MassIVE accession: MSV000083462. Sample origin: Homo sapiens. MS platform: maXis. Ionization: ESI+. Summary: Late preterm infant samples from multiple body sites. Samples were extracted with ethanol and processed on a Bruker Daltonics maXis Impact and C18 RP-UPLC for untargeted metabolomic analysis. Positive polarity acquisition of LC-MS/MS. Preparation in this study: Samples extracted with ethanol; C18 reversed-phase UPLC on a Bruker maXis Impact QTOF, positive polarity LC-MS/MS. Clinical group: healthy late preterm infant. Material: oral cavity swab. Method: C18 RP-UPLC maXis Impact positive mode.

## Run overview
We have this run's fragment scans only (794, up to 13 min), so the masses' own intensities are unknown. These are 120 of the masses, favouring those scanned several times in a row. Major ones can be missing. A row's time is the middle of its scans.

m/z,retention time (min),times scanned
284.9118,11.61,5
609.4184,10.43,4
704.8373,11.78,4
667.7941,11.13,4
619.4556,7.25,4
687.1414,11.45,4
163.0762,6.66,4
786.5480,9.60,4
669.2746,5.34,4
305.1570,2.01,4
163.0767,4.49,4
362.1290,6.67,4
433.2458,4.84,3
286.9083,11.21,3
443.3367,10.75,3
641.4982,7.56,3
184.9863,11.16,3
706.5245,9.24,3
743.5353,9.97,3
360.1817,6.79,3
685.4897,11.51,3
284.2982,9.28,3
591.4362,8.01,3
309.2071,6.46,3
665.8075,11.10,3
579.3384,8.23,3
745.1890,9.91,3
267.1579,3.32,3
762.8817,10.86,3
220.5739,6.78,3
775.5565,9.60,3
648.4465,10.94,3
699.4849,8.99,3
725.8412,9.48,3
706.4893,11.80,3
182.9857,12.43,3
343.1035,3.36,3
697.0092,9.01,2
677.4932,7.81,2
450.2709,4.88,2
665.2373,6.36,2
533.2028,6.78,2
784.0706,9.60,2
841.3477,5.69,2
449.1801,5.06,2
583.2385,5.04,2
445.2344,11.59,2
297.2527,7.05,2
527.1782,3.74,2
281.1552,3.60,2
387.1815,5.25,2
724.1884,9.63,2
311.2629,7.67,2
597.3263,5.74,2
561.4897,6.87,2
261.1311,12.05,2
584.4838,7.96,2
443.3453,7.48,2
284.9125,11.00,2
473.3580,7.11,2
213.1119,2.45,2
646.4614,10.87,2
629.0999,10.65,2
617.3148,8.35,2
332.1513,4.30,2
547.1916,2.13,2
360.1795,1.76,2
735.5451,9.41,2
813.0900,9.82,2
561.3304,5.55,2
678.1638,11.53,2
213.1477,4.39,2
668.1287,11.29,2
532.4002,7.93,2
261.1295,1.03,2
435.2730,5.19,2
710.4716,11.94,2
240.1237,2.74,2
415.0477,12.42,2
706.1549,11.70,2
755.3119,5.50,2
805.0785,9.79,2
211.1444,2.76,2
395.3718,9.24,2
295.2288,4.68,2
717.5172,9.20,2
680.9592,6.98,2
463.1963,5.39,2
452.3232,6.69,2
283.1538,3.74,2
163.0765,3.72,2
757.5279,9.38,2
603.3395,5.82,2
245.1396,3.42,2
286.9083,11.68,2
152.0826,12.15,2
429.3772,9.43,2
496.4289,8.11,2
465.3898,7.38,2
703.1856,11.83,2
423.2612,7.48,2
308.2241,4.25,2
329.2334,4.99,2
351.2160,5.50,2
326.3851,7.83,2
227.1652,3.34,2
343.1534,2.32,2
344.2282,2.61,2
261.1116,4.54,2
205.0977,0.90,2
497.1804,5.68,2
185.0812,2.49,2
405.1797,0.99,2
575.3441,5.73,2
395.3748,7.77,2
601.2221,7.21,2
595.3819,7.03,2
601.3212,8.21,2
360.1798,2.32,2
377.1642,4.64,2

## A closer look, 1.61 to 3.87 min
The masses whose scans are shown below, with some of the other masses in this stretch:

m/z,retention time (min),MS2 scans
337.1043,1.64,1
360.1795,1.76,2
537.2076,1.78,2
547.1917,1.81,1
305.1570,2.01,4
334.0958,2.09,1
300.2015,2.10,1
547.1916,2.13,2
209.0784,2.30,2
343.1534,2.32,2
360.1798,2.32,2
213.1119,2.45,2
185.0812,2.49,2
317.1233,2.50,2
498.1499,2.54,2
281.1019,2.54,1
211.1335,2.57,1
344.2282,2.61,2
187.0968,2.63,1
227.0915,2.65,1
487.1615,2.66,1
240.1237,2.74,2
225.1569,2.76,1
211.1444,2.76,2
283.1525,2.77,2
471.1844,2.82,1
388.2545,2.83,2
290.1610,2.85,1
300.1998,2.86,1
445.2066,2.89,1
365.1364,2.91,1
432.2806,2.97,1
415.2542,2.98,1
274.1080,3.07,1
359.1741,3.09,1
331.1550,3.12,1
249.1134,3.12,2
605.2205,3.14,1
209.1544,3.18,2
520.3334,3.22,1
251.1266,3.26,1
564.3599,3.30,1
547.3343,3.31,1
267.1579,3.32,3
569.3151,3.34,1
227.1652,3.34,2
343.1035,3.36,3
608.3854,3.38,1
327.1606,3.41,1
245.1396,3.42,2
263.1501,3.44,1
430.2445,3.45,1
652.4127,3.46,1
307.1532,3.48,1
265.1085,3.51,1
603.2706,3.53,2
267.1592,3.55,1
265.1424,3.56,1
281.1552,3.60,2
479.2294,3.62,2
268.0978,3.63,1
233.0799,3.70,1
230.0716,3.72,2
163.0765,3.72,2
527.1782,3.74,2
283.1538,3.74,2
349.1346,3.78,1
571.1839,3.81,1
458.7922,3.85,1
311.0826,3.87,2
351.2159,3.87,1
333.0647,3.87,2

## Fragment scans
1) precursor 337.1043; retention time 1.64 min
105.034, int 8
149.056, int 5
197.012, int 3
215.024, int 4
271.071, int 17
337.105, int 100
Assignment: Best ion formula, uncertain: C18H18NaO5+. This scan alone may not settle the call.

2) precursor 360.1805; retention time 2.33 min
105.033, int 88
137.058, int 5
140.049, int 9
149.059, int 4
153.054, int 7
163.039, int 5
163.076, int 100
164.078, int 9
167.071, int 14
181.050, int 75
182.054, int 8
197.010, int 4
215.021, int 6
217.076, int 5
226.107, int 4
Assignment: Tentatively Di(propylene glycol) dibenzoate, CC(COCC(C)OC(=O)c1ccccc1)OC(=O)c1ccccc1 (C20H22O5, [M+NH4]+). (p = 0.60).
Peaks:
- 105.033 C7H5O+
- 149.059 C9H9O2+
- 153.054 C8H9O3+
- 163.039 C9H7O3+ (loss of C11H19NO2)
- 163.076 C10H11O2+ (loss of C10H15NO3)
- 167.071 C9H11O3+ (loss of C11H15NO2)
- 181.050 C9H9O4+ (loss of C11H17NO)
- 226.107 C11H16NO4+ (loss of C9H10O)
Candidates for C20H22O5 [M+NH4]+, with the chance of each:
- Di(propylene glycol) dibenzoate, CC(COCC(C)OC(=O)c1ccccc1)OC(=O)c1ccccc1: 60%
- 3-(3-benzoyloxypropoxy)propyl benzoate, O=C(OCCCOCCCOC(=O)c1ccccc1)c1ccccc1: 11%
- 2-(2-benzoyloxypropoxy)propyl benzoate, CC(COC(=O)c1ccccc1)OCC(C)OC(=O)c1ccccc1: 11%
- something else: 18%

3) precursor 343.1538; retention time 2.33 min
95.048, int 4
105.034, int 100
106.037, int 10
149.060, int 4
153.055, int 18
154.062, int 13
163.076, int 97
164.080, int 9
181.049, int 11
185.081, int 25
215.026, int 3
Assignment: Appears at about the same time as scan 2, and together they fit one molecule, C20H22O5, as [M+NH4]+ there and [M+H]+ here. Tentatively Di(propylene glycol) dibenzoate, CC(COCC(C)OC(=O)c1ccccc1)OC(=O)c1ccccc1 (C20H22O5, [M+H]+). (p = 0.58). Class: Benzene and substituted derivatives.
Peaks:
- 95.048 C6H7O+
- 105.034 C7H5O+
- 149.060 C9H9O2+ (loss of C11H14O3)
- 153.055 C8H9O3+ (loss of C12H14O2)
- 154.062 C8H10O3+•
- 163.076 C10H11O2+ (loss of C10H12O3)
- 181.049 C9H9O4+ (loss of C11H14O)
- 185.081 C9H13O4+ (loss of C11H10O)
Candidates for C20H22O5 [M+H]+, with the chance of each:
- Di(propylene glycol) dibenzoate, CC(COCC(C)OC(=O)c1ccccc1)OC(=O)c1ccccc1: 58%
- 2-(2-benzoyloxypropoxy)propyl benzoate, CC(COC(=O)c1ccccc1)OCC(C)OC(=O)c1ccccc1: 11%
- 3-(3-benzoyloxypropoxy)propyl benzoate, O=C(OCCCOCCCOC(=O)c1ccccc1)c1ccccc1: 10%
- 2-(1-benzoyloxypropan-2-yloxy)propyl benzoate, CC(COC(=O)c1ccccc1)OC(C)COC(=O)c1ccccc1: 9%
- something else: 12%

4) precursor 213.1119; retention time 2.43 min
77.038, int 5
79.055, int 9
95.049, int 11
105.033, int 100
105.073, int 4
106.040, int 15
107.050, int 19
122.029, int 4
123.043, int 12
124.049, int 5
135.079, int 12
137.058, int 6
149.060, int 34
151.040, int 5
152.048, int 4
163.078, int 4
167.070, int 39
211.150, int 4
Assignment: C11H17O4+; most likely C11H16O4 as [M+H]+. No structure assigned. (p = 0.85).
Peaks:
- 77.038 C6H5+ (loss of C5H12O4)
- 79.055 C6H7+ (loss of C5H10O4)
- 95.049 C6H7O+ (loss of C5H10O3)
- 105.033 C7H5O+
- 107.050 C7H7O+ (loss of C4H10O3)
- 123.043 C7H7O2+ (loss of C4H10O2)
- 149.060 C9H9O2+
- 151.040 C8H7O3+
- 167.070 C9H11O3+ (loss of C2H6O)
Candidates for C11H16O4 [M+H]+, with the chance of each:
- 4-(3-hydroxypropyl)-2,6-dimethoxyphenol, COc1cc(CCCO)cc(OC)c1O: 10%
- 2-[2-hydroxyethoxy(phenyl)methoxy]ethanol, OCCOC(OCCO)c1ccccc1: 4%
- something else: 86%

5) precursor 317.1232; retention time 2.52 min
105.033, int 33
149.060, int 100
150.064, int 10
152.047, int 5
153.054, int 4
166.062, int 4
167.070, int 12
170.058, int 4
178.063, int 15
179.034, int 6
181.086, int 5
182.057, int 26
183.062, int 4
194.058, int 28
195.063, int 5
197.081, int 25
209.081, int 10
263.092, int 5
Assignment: Best ion formula, uncertain: C14H21O8+. This spectrum alone may not be enough to confirm it. (p = 0.66).
Peaks:
- 105.033 C7H5O+
- 149.060 C9H9O2+ (loss of C5H12O6)
- 167.070 C9H11O3+ (loss of C5H10O5)
- 178.063 C10H10O3+•
- 181.086 C10H13O3+ (loss of C4H8O5)
- 182.057 C9H10O4+•
- 194.058 C10H10O4+•
- 197.081 C10H13O4+ (loss of C4H8O4)
- 209.081 C11H13O4+ (loss of C3H8O4)
- 263.092 C14H15O5+ (loss of 3 H2O)

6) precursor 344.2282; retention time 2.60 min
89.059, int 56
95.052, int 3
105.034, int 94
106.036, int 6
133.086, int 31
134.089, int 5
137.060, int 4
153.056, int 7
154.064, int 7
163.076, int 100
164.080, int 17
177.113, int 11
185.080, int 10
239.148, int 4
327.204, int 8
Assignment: Likely heptaethylene glycol, OCCOCCOCCOCCOCCOCCOCCO (C14H30O8, [M+NH4]+). (p = 0.88). Class: Organooxygen compounds.
Peaks:
- 89.059 C4H9O2+
- 105.034 C7H5O+
- 133.086 C6H13O3+
- 153.056 C8H9O3+
- 163.076 C10H11O2+
- 177.113 C8H17O4+
- 327.204 C14H31O8+ (loss of NH3)
Candidates for C14H30O8 [M+NH4]+, with the chance of each:
- heptaethylene glycol, OCCOCCOCCOCCOCCOCCOCCO: 88%
- something else: 12%

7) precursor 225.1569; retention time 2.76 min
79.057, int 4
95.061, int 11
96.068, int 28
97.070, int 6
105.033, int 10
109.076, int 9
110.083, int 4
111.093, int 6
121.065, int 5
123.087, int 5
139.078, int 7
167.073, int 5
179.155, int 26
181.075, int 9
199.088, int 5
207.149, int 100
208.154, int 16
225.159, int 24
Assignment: Unassigned.

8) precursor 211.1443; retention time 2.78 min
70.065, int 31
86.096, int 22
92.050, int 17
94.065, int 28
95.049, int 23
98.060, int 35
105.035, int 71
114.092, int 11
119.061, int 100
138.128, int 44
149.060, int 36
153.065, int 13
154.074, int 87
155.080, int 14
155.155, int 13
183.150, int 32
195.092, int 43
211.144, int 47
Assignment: The ion is C11H19N2O2+. (p = 0.98). Class: Carboxylic acids and derivatives. This scan alone may not settle the call.
Peaks:
- 70.065 C4H8N+ (loss of C7H11NO2)
- 86.096 C5H12N+ (loss of C6H7NO2)
- 92.050 C6H6N+ (loss of C5H13NO2)
- 94.065 C6H8N+ (loss of C5H11NO2)
- 95.049 C6H7O+ (loss of C5H12N2O)
- 98.060 C5H8NO+ (loss of C6H11NO)
- 105.035 C7H5O+
- 114.092 C6H12NO+ (loss of C5H7NO)
- 138.128 C9H16N+ (loss of C2H3NO2)
- 153.065 C7H9N2O2+ (loss of C4H10)
- 154.074 C7H10N2O2+•
- 155.155 C9H19N2+ (loss of C2O2)
- 183.150 C10H19N2O+ (loss of CO)
- 211.144 C11H19N2O2+ precursor

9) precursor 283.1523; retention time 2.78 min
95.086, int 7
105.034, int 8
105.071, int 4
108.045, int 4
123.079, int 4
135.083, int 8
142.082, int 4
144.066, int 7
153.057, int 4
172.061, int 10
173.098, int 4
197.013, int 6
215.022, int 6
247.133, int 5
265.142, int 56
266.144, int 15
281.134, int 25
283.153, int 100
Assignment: Best ion formula, uncertain: C15H23O5+. This scan alone may not settle the call.

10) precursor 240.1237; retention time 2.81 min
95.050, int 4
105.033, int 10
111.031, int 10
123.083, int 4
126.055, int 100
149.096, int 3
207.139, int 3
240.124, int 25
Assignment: C12H18NO4+; most likely C12H17NO4 as [M+H]+. No structure assigned. (p = 0.74).
Peaks:
- 105.033 C7H5O+ (loss of C5H13NO3)
- 111.031 C5H5NO2+•
- 126.055 C6H8NO2+ (loss of C6H10O2)
- 240.124 C12H18NO4+ precursor

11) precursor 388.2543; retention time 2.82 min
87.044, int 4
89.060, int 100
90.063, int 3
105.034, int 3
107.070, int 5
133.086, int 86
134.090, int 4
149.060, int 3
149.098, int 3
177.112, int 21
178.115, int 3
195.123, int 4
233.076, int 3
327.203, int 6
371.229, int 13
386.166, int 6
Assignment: Likely Octaethylene glycol, OCCOCCOCCOCCOCCOCCOCCOCCO (C16H34O9, [M+NH4]+). (p = 0.87). Class: Organooxygen compounds.
Peaks:
- 89.060 C4H9O2+
- 107.070 C4H11O3+
- 133.086 C6H13O3+
- 177.112 C8H17O4+
- 327.203 C14H31O8+ (loss of C2H7NO)
- 371.229 C16H35O9+ (loss of NH3)
Candidates for C16H34O9 [M+NH4]+, with the chance of each:
- Octaethylene glycol, OCCOCCOCCOCCOCCOCCOCCOCCO: 87%
- something else: 13%

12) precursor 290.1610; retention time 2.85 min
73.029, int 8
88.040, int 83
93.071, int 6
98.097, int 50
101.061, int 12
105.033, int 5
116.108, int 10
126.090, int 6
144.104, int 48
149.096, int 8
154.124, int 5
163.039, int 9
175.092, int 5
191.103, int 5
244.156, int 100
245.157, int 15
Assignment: C13H24NO6+; most likely C13H23NO6 as [M+H]+. No structure assigned. (p = 0.87). Class: Carboxylic acids and derivatives. This scan alone may not settle the call.
Peaks:
- 73.029 C3H5O2+
- 88.040 C3H6NO2+
- 93.071 C7H9+ (loss of C6H15NO6)
- 98.097 C6H12N+ (loss of C7H12O6)
- 101.061 C5H9O2+ (loss of C8H15NO4)
- 105.033 C7H5O+
- 116.108 C6H14NO+ (loss of C7H10O5)
- 126.090 C7H12NO+ (loss of C6H12O5)
- 149.096 C10H13O+
- 154.124 C9H16NO+ (loss of C4H8O5)
- 244.156 C12H22NO4+ (loss of CH2O2)

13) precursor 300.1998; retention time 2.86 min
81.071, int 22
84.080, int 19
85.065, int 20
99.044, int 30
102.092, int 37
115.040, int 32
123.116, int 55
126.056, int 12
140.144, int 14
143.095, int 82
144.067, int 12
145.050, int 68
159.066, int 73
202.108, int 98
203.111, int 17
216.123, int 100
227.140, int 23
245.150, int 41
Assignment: By mass alone: 140.144 C9H18N+, 126.056 C6H8NO2+, 84.080 C5H10N+, 81.071 C6H9+. Often a marker: 84.080 (lysine or pipecolate immonium); isomers are possible.

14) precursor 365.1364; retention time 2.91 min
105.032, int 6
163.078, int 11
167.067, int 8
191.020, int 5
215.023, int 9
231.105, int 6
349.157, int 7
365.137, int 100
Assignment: The ion is C20H22NaO5+. Another ion of the same compound would help confirm this.

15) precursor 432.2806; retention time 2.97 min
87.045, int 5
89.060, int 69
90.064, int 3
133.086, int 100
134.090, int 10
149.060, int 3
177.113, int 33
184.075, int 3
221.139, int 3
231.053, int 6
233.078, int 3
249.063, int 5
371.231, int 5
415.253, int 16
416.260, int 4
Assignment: Likely Nonaethylene glycol, OCCOCCOCCOCCOCCOCCOCCOCCOCCO (C18H38O10, [M+NH4]+). (p = 0.85). Class: Organooxygen compounds.
Peaks:
- 87.045 C4H7O2+
- 89.060 C4H9O2+
- 133.086 C6H13O3+
- 177.113 C8H17O4+
- 371.231 C16H35O9+ (loss of C2H7NO)
- 415.253 C18H39O10+ (loss of NH3)
Candidates for C18H38O10 [M+NH4]+, with the chance of each:
- Nonaethylene glycol, OCCOCCOCCOCCOCCOCCOCCOCCOCCO: 85%
- something else: 15%

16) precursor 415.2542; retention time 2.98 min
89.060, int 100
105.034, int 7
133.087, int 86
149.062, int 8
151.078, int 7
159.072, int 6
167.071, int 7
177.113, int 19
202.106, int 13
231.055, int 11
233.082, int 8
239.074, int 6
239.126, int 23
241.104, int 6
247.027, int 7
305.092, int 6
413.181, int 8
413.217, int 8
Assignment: Appears at about the same time as scan 15, and together they fit one molecule, C18H38O10, as [M+NH4]+ there and [M+H]+ here. Likely Nonaethylene glycol, OCCOCCOCCOCCOCCOCCOCCOCCOCCO (C18H38O10, [M+H]+). (p = 0.81). Class: Organooxygen compounds.
Peaks:
- 89.060 C4H9O2+
- 105.034 C7H5O+
- 133.087 C6H13O3+
- 167.071 C9H11O3+
- 177.113 C8H17O4+
Candidates for C18H38O10 [M+H]+, with the chance of each:
- Nonaethylene glycol, OCCOCCOCCOCCOCCOCCOCCOCCOCCO: 81%
- something else: 19%

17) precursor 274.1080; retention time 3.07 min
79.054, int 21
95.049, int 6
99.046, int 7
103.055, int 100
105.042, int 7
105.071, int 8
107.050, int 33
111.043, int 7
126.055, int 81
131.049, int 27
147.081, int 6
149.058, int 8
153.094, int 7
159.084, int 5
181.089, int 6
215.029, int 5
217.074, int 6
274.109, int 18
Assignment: The ion is C15H16NO4+. (p = 0.99).
Peaks:
- 79.054 C6H7+ (loss of C9H9NO4)
- 95.049 C6H7O+ (loss of C9H9NO3)
- 103.055 C8H7+ (loss of C7H9NO4)
- 107.050 C7H7O+ (loss of C8H9NO3)
- 111.043 C6H7O2+ (loss of C9H9NO2)
- 126.055 C6H8NO2+ (loss of C9H8O2)
- 131.049 C9H7O+ (loss of C6H9NO3)
- 147.081 C10H11O+ (loss of C5H5NO3)
- 274.109 C15H16NO4+ precursor
Candidates for C15H15NO4 [M+H]+, with the chance of each:
- Cc1c(O)c(=O)ccn1C(Cc1ccccc1)C(=O)O: 14%
- something else: 86%

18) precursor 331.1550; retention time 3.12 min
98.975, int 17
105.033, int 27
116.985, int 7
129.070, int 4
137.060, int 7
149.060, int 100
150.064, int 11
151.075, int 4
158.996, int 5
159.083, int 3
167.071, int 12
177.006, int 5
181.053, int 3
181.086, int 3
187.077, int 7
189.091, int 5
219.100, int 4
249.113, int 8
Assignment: C19H23O5+; most likely C19H22O5 as [M+H]+. No structure assigned. This scan alone may not settle the call. (p = 0.83).
Peaks:
- 105.033 C7H5O+
- 137.060 C8H9O2+ (loss of C11H14O3)
- 149.060 C9H9O2+ (loss of C10H14O3)
- 151.075 C9H11O2+ (loss of C10H12O3)
- 167.071 C9H11O3+ (loss of C10H12O2)
- 187.077 C12H11O2+ (loss of C7H12O3)
- 189.091 C12H13O2+ (loss of C7H10O3)
- 249.113 C14H17O4+ (loss of C5H6O)

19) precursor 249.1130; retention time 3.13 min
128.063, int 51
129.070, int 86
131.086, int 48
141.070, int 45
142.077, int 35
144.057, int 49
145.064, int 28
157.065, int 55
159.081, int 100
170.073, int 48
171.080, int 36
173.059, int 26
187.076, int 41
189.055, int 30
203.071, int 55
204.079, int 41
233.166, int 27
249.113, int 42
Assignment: The ion is C14H17O4+. (p = 1.00).
Peaks:
- 128.063 C10H8+•
- 129.070 C10H9+ (loss of C4H8O4)
- 131.086 C10H11+ (loss of C4H6O4)
- 141.070 C11H9+ (loss of C3H8O4)
- 142.077 C11H10+•
- 144.057 C10H8O+•
- 145.064 C10H9O+ (loss of C4H8O3)
- 157.065 C11H9O+ (loss of C3H8O3)
- 159.081 C11H11O+ (loss of C3H6O3)
- 170.073 C12H10O+•
- 171.080 C12H11O+ (loss of C2H6O3)
- 173.059 C11H9O2+ (loss of C3H8O2)
- 187.076 C12H11O2+ (loss of C2H6O2)
- 189.055 C11H9O3+ (loss of C3H8O)
- 203.071 C12H11O3+ (loss of C2H6O)
- 204.079 C12H12O3+•
- 249.113 C14H17O4+ precursor

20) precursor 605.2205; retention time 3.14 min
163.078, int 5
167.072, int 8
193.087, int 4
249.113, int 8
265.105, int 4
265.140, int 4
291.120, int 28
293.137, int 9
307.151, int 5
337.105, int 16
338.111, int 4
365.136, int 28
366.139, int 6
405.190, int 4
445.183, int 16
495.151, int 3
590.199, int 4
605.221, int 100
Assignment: [M+Na]+ of C28H38O13; probably Lyoniresinol 9'-glucoside, COc1cc(C2c3c(cc(OC)c(O)c3OC)CC(CO)C2COC2OC(CO)C(O)C(O)C2O)cc(OC)c1O or a near isomer. (p = 0.70). Class: Lignan glycosides.
Peaks:
- 193.087 C11H13O3+
- 249.113 C14H17O4+
- 265.105 C12H18NaO5+
- 265.140 C13H22NaO4+
- 291.120 C14H20NaO5+
- 337.105 C18H18NaO5+
- 365.136 C20H22NaO5+
- 590.199 C27H35NaO13+•
- 605.221 C28H38NaO13+ precursor

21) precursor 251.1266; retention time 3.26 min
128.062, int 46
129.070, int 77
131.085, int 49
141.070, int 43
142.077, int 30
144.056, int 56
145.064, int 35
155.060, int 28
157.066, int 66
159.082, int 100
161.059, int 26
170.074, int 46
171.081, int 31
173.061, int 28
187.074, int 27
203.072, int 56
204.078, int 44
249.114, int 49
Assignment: Best ion formula, uncertain: C12H20NaO4+. Another ion of the same compound would help confirm this.

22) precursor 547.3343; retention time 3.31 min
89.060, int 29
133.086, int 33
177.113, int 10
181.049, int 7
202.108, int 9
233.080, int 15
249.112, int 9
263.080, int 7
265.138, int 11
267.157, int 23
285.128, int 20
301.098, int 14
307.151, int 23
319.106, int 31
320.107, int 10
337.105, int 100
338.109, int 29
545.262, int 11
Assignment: The ion is C24H51O13+. Much of the strong signal is not assigned to this ion.

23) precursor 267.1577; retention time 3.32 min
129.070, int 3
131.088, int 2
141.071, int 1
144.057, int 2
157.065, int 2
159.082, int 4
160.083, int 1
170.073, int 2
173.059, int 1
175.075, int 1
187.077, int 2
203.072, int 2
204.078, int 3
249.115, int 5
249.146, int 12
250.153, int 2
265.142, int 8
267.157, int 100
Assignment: C13H24NaO4+; most likely C13H24O4 as [M+Na]+. No structure assigned.

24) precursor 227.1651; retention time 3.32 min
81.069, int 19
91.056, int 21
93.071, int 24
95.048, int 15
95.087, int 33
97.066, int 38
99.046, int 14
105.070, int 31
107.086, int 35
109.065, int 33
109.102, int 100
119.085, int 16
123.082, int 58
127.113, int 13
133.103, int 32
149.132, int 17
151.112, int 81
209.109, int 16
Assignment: C13H23O3+; most likely C13H22O3 as [M+H]+. No structure assigned. (p = 0.87).
Peaks:
- 81.069 C6H9+ (loss of C7H14O3)
- 93.071 C7H9+ (loss of C6H14O3)
- 97.066 C6H9O+ (loss of C7H14O2)
- 105.070 C8H9+
- 107.086 C8H11+ (loss of C5H12O3)
- 109.065 C7H9O+ (loss of C6H14O2)
- 109.102 C8H13+ (loss of C5H10O3)
- 119.085 C9H11+
- 123.082 C8H11O+ (loss of C5H12O2)
- 127.113 C8H15O+ (loss of C5H8O2)
- 149.132 C11H17+ (loss of C2H6O3)
- 151.112 C10H15O+ (loss of C3H8O2)
Candidates for C13H22O3 [M+H]+, with the chance of each:
- 6,6-dimethyl-2,5,10-undecanetrione, CC(=O)CCCC(C)(C)C(=O)CCC(C)=O: 19%
- something else: 81%

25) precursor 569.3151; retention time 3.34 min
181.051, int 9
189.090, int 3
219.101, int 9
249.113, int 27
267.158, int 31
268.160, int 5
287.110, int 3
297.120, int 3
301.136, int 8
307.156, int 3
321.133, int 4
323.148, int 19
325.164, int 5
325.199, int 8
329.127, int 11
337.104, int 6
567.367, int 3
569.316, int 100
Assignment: [M+Na]+ of C24H50O13; probably dodecaethylene glycol, OCCOCCOCCOCCOCCOCCOCCOCCOCCOCCOCCOCCO or a near isomer. Another ion of the same compound would help confirm this. (p = 0.70).
Peaks:
- 181.051 C9H9O4+
- 249.113 C14H17O4+
- 297.120 C11H21O9+
- 307.156 C17H23O5+
- 569.316 C24H50NaO13+ precursor

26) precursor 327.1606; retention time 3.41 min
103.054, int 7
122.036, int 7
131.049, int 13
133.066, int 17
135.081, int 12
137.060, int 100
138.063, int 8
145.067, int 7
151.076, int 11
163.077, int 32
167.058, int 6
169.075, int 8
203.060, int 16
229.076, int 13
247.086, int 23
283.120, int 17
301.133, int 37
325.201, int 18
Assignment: The ion is C20H23O4+. (p = 1.00).
Peaks:
- 103.054 C8H7+
- 131.049 C9H7O+ (loss of C11H16O3)
- 133.066 C9H9O+ (loss of C11H14O3)
- 135.081 C9H11O+ (loss of C11H12O3)
- 137.060 C8H9O2+ (loss of C12H14O2)
- 151.076 C9H11O2+ (loss of C11H12O2)
- 163.077 C10H11O2+ (loss of C10H12O2)
Candidates, with the chance of each:
- Secoisolariciresinol, COc1cc(CC(CO)C(CO)Cc2ccc(O)c(OC)c2)ccc1O as [M+H-2H2O]+: 26%
- CC=Cc1cc(OC)c2c(c1)C(C)C(c1ccc(O)c(OC)c1)O2 as [M+H]+: 4%
- something else: 70%

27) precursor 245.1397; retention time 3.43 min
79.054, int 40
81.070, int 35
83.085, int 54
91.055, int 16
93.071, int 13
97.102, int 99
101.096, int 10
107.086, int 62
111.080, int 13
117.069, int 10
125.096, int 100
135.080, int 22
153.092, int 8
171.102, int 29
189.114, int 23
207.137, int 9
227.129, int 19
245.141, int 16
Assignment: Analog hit: Azelaic acid | O=C(O)CCCCCCCC(=O)O | [M+H]+ | delta +56.0262 | +C3H4O. So [M+H]+ of C12H20O5. The scaffold is a hypothesis.
Peaks:
- 79.054 C6H7+ (loss of C6H14O5)
- 81.070 C6H9+ (loss of C6H12O5)
- 83.085 C6H11+ (loss of C6H10O5)
- 91.055 C7H7+
- 93.071 C7H9+ (loss of C5H12O5)
- 97.102 C7H13+ (loss of C5H8O5)
- 101.096 C6H13O+ (loss of C6H8O4)
- 107.086 C8H11+ (loss of C4H10O5)
- 111.080 C7H11O+ (loss of C5H10O4)
- 125.096 C8H13O+ (loss of C4H8O4)
- 135.080 C9H11O+
- 153.092 C9H13O2+ (loss of C3H8O3)
- 171.102 C9H15O3+ (loss of C3H6O2)
- 189.114 C9H17O4+ (loss of C3H4O)
- 227.129 C12H19O4+ (loss of H2O)
- 245.141 C12H21O5+ precursor

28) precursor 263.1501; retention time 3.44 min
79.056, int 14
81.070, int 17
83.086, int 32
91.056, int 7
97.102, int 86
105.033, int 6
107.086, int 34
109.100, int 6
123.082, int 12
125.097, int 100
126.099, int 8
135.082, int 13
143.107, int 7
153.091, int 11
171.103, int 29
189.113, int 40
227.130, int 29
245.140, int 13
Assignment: [M+H]+ of C12H22O6. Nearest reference: MG 9:1;O2; the fit is partial. The places of the oxygens and of any double bond are not determined. (monoacylglycerol).
Peaks:
- 81.070 C6H9+ (loss of C6H14O6)
- 83.086 C6H11+ (loss of C6H12O6)
- 97.102 C7H13+ (loss of C5H10O6)
- 107.086 C8H11+
- 109.100 C8H13+ (loss of C4H10O6)
- 125.097 C8H13O+ (loss of C4H10O5)
- 143.107 C8H15O2+ (loss of C4H8O4)
- 153.091 C9H13O2+
- 171.103 C9H15O3+ (loss of C3H8O3)
- 189.113 C9H17O4+ (loss of C3H6O2)
- 227.130 C12H19O4+ (loss of 2 H2O)
- 245.140 C12H21O5+ (loss of H2O)

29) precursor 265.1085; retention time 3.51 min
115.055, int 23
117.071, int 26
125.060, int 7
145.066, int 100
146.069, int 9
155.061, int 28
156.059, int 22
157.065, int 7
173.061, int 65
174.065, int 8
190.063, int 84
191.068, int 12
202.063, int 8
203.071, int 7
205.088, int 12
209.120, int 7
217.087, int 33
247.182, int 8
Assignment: The ion is C14H17O5+. (p = 0.97).
Peaks:
- 115.055 C9H7+ (loss of C5H10O5)
- 117.071 C9H9+ (loss of C5H8O5)
- 125.060 C7H9O2+ (loss of C7H8O3)
- 145.066 C10H9O+ (loss of C4H8O4)
- 173.061 C11H9O2+ (loss of C3H8O3)
- 190.063 C11H10O3+•
- 203.071 C12H11O3+ (loss of C2H6O2)
- 205.088 C12H13O3+ (loss of C2H4O2)
- 217.087 C13H13O3+ (loss of CH4O2)
Candidates, with the chance of each:
- COC(=O)C=CC=Cc1cc(OC)c(O)c(OC)c1 as [M+H]+: 6%
- COc1cc(C2OCC3C(O)OCC23)cc(OC)c1O as [M+H-H2O]+: 5%
- something else: 89%

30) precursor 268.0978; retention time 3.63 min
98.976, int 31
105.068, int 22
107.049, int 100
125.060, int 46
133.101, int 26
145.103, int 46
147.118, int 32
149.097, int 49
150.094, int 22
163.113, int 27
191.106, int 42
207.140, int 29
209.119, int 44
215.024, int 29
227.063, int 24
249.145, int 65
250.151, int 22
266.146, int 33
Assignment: No confident match or formula.

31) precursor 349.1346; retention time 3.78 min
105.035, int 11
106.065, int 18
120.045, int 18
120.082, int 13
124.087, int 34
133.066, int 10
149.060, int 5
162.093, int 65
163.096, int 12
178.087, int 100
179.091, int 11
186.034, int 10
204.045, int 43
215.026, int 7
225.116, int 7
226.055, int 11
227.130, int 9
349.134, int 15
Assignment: C16H21N4O3S+; most likely C16H20N4O3S as [M+H]+. No structure assigned. (p = 0.98). Class: Benzene and substituted derivatives.
Peaks:
- 105.035 C7H5O+
- 106.065 C7H8N+
- 120.045 C7H6NO+
- 120.082 C8H10N+
- 124.087 C6H10N3+
- 133.066 C9H9O+
- 149.060 C9H9O2+
- 162.093 C10H12NO+ (loss of C6H9N3O2S)
- 178.087 C10H12NO2+ (loss of C6H9N3OS)
- 225.116 C10H17N4S+ (loss of C6H4O3)
- 226.055 C10H12NO3S+ (loss of C6H9N3)
- 227.130 C13H15N4+ (loss of C3H6O3S)
- 349.134 C16H21N4O3S+ precursor
Candidates for C16H20N4O3S [M+H]+, with the chance of each:
- CC(=O)CCNc1ccc(S(=O)(=O)Nc2nc(C)cc(C)n2)cc1 (in silico): 10%
- something else: 90%

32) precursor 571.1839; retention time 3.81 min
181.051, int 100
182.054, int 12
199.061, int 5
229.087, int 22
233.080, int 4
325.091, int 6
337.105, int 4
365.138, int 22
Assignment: Tentatively COc1cc(C(=O)OCC2OC(Oc3cc(O)cc(C=Cc4ccc(O)cc4)c3)C(O)C(O)C2O)cc(OC)c1O or a related isomer (C29H30O12, [M+H]+). (p = 0.52). Class: Stilbenes.
Peaks:
- 181.051 C9H9O4+
- 199.061 C9H11O5+
- 229.087 C14H13O3+
- 325.091 C15H17O8+
- 337.105 C20H17O5+
- 365.138 C22H21O5+
Candidates for C29H30O12 [M+H]+, with the chance of each:
- COc1cc(C(=O)OCC2OC(Oc3cc(O)cc(C=Cc4ccc(O)cc4)c3)C(O)C(O)C2O)cc(OC)c1O: 36%
- COc1cc(C(=O)OCC2OC(Oc3ccc(C=Cc4cc(O)cc(O)c4)cc3)C(O)C(O)C2O)cc(OC)c1O (in silico): 4%
- something else: 60%

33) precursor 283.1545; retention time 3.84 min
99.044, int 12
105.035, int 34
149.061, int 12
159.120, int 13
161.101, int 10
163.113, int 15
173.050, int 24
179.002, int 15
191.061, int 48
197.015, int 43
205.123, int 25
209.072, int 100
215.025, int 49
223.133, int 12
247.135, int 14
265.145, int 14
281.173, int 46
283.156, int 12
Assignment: Reads as calcium adduct ion (CaC9H27N2O5+). (p = 0.51)

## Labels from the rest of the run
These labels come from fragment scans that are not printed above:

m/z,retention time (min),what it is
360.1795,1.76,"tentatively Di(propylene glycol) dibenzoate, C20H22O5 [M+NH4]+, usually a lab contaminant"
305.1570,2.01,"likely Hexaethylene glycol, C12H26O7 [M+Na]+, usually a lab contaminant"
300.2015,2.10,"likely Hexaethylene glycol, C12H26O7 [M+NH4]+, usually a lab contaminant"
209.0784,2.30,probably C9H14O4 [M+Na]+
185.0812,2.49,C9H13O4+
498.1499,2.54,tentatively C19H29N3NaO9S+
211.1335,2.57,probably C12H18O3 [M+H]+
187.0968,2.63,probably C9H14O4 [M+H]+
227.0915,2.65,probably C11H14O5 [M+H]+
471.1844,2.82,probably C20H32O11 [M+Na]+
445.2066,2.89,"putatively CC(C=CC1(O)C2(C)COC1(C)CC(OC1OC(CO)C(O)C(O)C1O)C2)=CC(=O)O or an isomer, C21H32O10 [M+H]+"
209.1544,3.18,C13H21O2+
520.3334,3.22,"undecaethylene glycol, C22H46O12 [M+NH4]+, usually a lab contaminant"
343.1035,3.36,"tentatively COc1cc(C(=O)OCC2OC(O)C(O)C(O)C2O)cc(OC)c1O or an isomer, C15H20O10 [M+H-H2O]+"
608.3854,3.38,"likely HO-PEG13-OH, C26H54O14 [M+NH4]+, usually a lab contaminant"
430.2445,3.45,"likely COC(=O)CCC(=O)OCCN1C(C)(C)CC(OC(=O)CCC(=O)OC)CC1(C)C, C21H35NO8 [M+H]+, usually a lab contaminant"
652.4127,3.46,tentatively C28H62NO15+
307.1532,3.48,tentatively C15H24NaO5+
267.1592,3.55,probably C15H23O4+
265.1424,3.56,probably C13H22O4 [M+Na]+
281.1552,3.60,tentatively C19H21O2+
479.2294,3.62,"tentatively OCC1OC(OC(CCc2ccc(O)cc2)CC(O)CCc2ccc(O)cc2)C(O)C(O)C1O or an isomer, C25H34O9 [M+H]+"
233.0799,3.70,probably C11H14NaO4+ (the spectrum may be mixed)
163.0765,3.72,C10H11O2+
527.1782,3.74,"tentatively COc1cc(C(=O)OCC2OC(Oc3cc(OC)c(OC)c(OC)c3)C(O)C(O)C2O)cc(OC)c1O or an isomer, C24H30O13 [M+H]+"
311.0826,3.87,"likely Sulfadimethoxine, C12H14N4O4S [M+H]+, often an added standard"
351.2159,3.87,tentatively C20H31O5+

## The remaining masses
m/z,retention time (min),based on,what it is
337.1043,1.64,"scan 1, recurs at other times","tentatively C18H18NaO5+ (perhaps background, or a peak's tail)"
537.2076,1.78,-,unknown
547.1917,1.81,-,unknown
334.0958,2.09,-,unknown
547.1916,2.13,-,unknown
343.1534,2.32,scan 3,"tentatively Di(propylene glycol) dibenzoate, C20H22O5 [M+H]+, usually a lab contaminant"
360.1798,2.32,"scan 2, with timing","probably [M+NH4]+ of the molecule that gives 343.1534 (tentatively Di(propylene glycol) dibenzoate), usually a lab contaminant"
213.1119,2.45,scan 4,probably C11H16O4 [M+H]+
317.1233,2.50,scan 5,tentatively C14H21O8+
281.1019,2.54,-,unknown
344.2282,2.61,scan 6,"likely heptaethylene glycol, C14H30O8 [M+NH4]+, usually a lab contaminant"
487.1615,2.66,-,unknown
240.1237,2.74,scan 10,probably C12H17NO4 [M+H]+
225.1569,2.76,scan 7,unknown
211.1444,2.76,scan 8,probably C11H19N2O2+
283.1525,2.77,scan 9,tentatively C15H23O5+
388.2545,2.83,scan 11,"likely Octaethylene glycol, C16H34O9 [M+NH4]+, usually a lab contaminant"
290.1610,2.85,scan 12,probably C13H23NO6 [M+H]+
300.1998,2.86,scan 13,unknown
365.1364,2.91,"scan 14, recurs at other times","probably C20H22NaO5+ (perhaps background, or a peak's tail)"
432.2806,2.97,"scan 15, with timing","probably [M+NH4]+ of the molecule that gives 415.2542 (likely Nonaethylene glycol), usually a lab contaminant"
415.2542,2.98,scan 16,"likely Nonaethylene glycol, C18H38O10 [M+H]+, usually a lab contaminant"
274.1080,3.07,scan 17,C15H16NO4+
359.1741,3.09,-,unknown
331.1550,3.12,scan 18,probably C19H22O5 [M+H]+
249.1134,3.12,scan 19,C14H17O4+
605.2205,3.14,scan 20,"likely Lyoniresinol 9'-glucoside or an isomer, C28H38O13 [M+Na]+"
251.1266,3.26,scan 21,tentatively C12H20NaO4+
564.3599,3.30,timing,"probably [M+NH4]+ of the molecule that gives 569.3151 (likely dodecaethylene glycol or an isomer), usually a lab contaminant"
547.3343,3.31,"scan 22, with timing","probably [M+H]+ of the molecule that gives 569.3151 (likely dodecaethylene glycol or an isomer), usually a lab contaminant"
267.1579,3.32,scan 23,probably C13H24O4 [M+Na]+
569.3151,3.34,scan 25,"likely dodecaethylene glycol or an isomer, C24H50O13 [M+Na]+, usually a lab contaminant"
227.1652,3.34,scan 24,probably C13H22O3 [M+H]+
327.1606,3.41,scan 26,C20H23O4+
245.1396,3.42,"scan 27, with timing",probably [M+H-H2O]+ of the molecule that gives 263.1501 (tentatively MG 9:1;O2 or an isomer)
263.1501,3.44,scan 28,"tentatively MG 9:1;O2 or an isomer, C12H22O6 [M+H]+"
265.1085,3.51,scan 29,C14H17O5+
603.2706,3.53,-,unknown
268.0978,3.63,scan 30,unknown
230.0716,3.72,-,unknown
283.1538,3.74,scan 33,probably a calcium adduct ion
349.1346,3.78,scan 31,probably C16H20N4O3S [M+H]+
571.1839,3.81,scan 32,"tentatively COc1cc(C(=O)OCC2OC(Oc3cc(O)cc(C=Cc4ccc(O)cc4)c3)C(O)C(O)C2O)cc(OC)c1O or an isomer, C29H30O12 [M+H]+"
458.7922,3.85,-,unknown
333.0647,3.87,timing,"probably [M+Na]+ of the molecule that gives 311.0826 (likely Sulfadimethoxine), often an added standard"

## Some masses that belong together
- At 2.32 min, 2 masses probably come from one molecule, tentatively Di(propylene glycol) dibenzoate (C20H22O5), usually a lab contaminant: 343.1534 [M+H]+ and 360.1798 [M+NH4]+.
- At 2.98 min, 2 masses probably come from one molecule, likely Nonaethylene glycol (C18H38O10), usually a lab contaminant: 415.2542 [M+H]+ and 432.2806 [M+NH4]+.
- At 3.34 min, 3 masses probably come from one molecule, likely dodecaethylene glycol or an isomer (C24H50O13), usually a lab contaminant: 569.3151 [M+Na]+, 547.3343 [M+H]+ and 564.3599 [M+NH4]+.
- At 3.44 min, 2 masses probably come from one molecule, tentatively MG 9:1;O2 or an isomer (C12H22O6): 263.1501 [M+H]+ and 245.1396 [M+H-H2O]+.
- At 3.87 min, 2 masses probably come from one molecule, likely Sulfadimethoxine (C12H14N4O4S), often an added standard: 311.0826 [M+H]+ and 333.0647 [M+Na]+.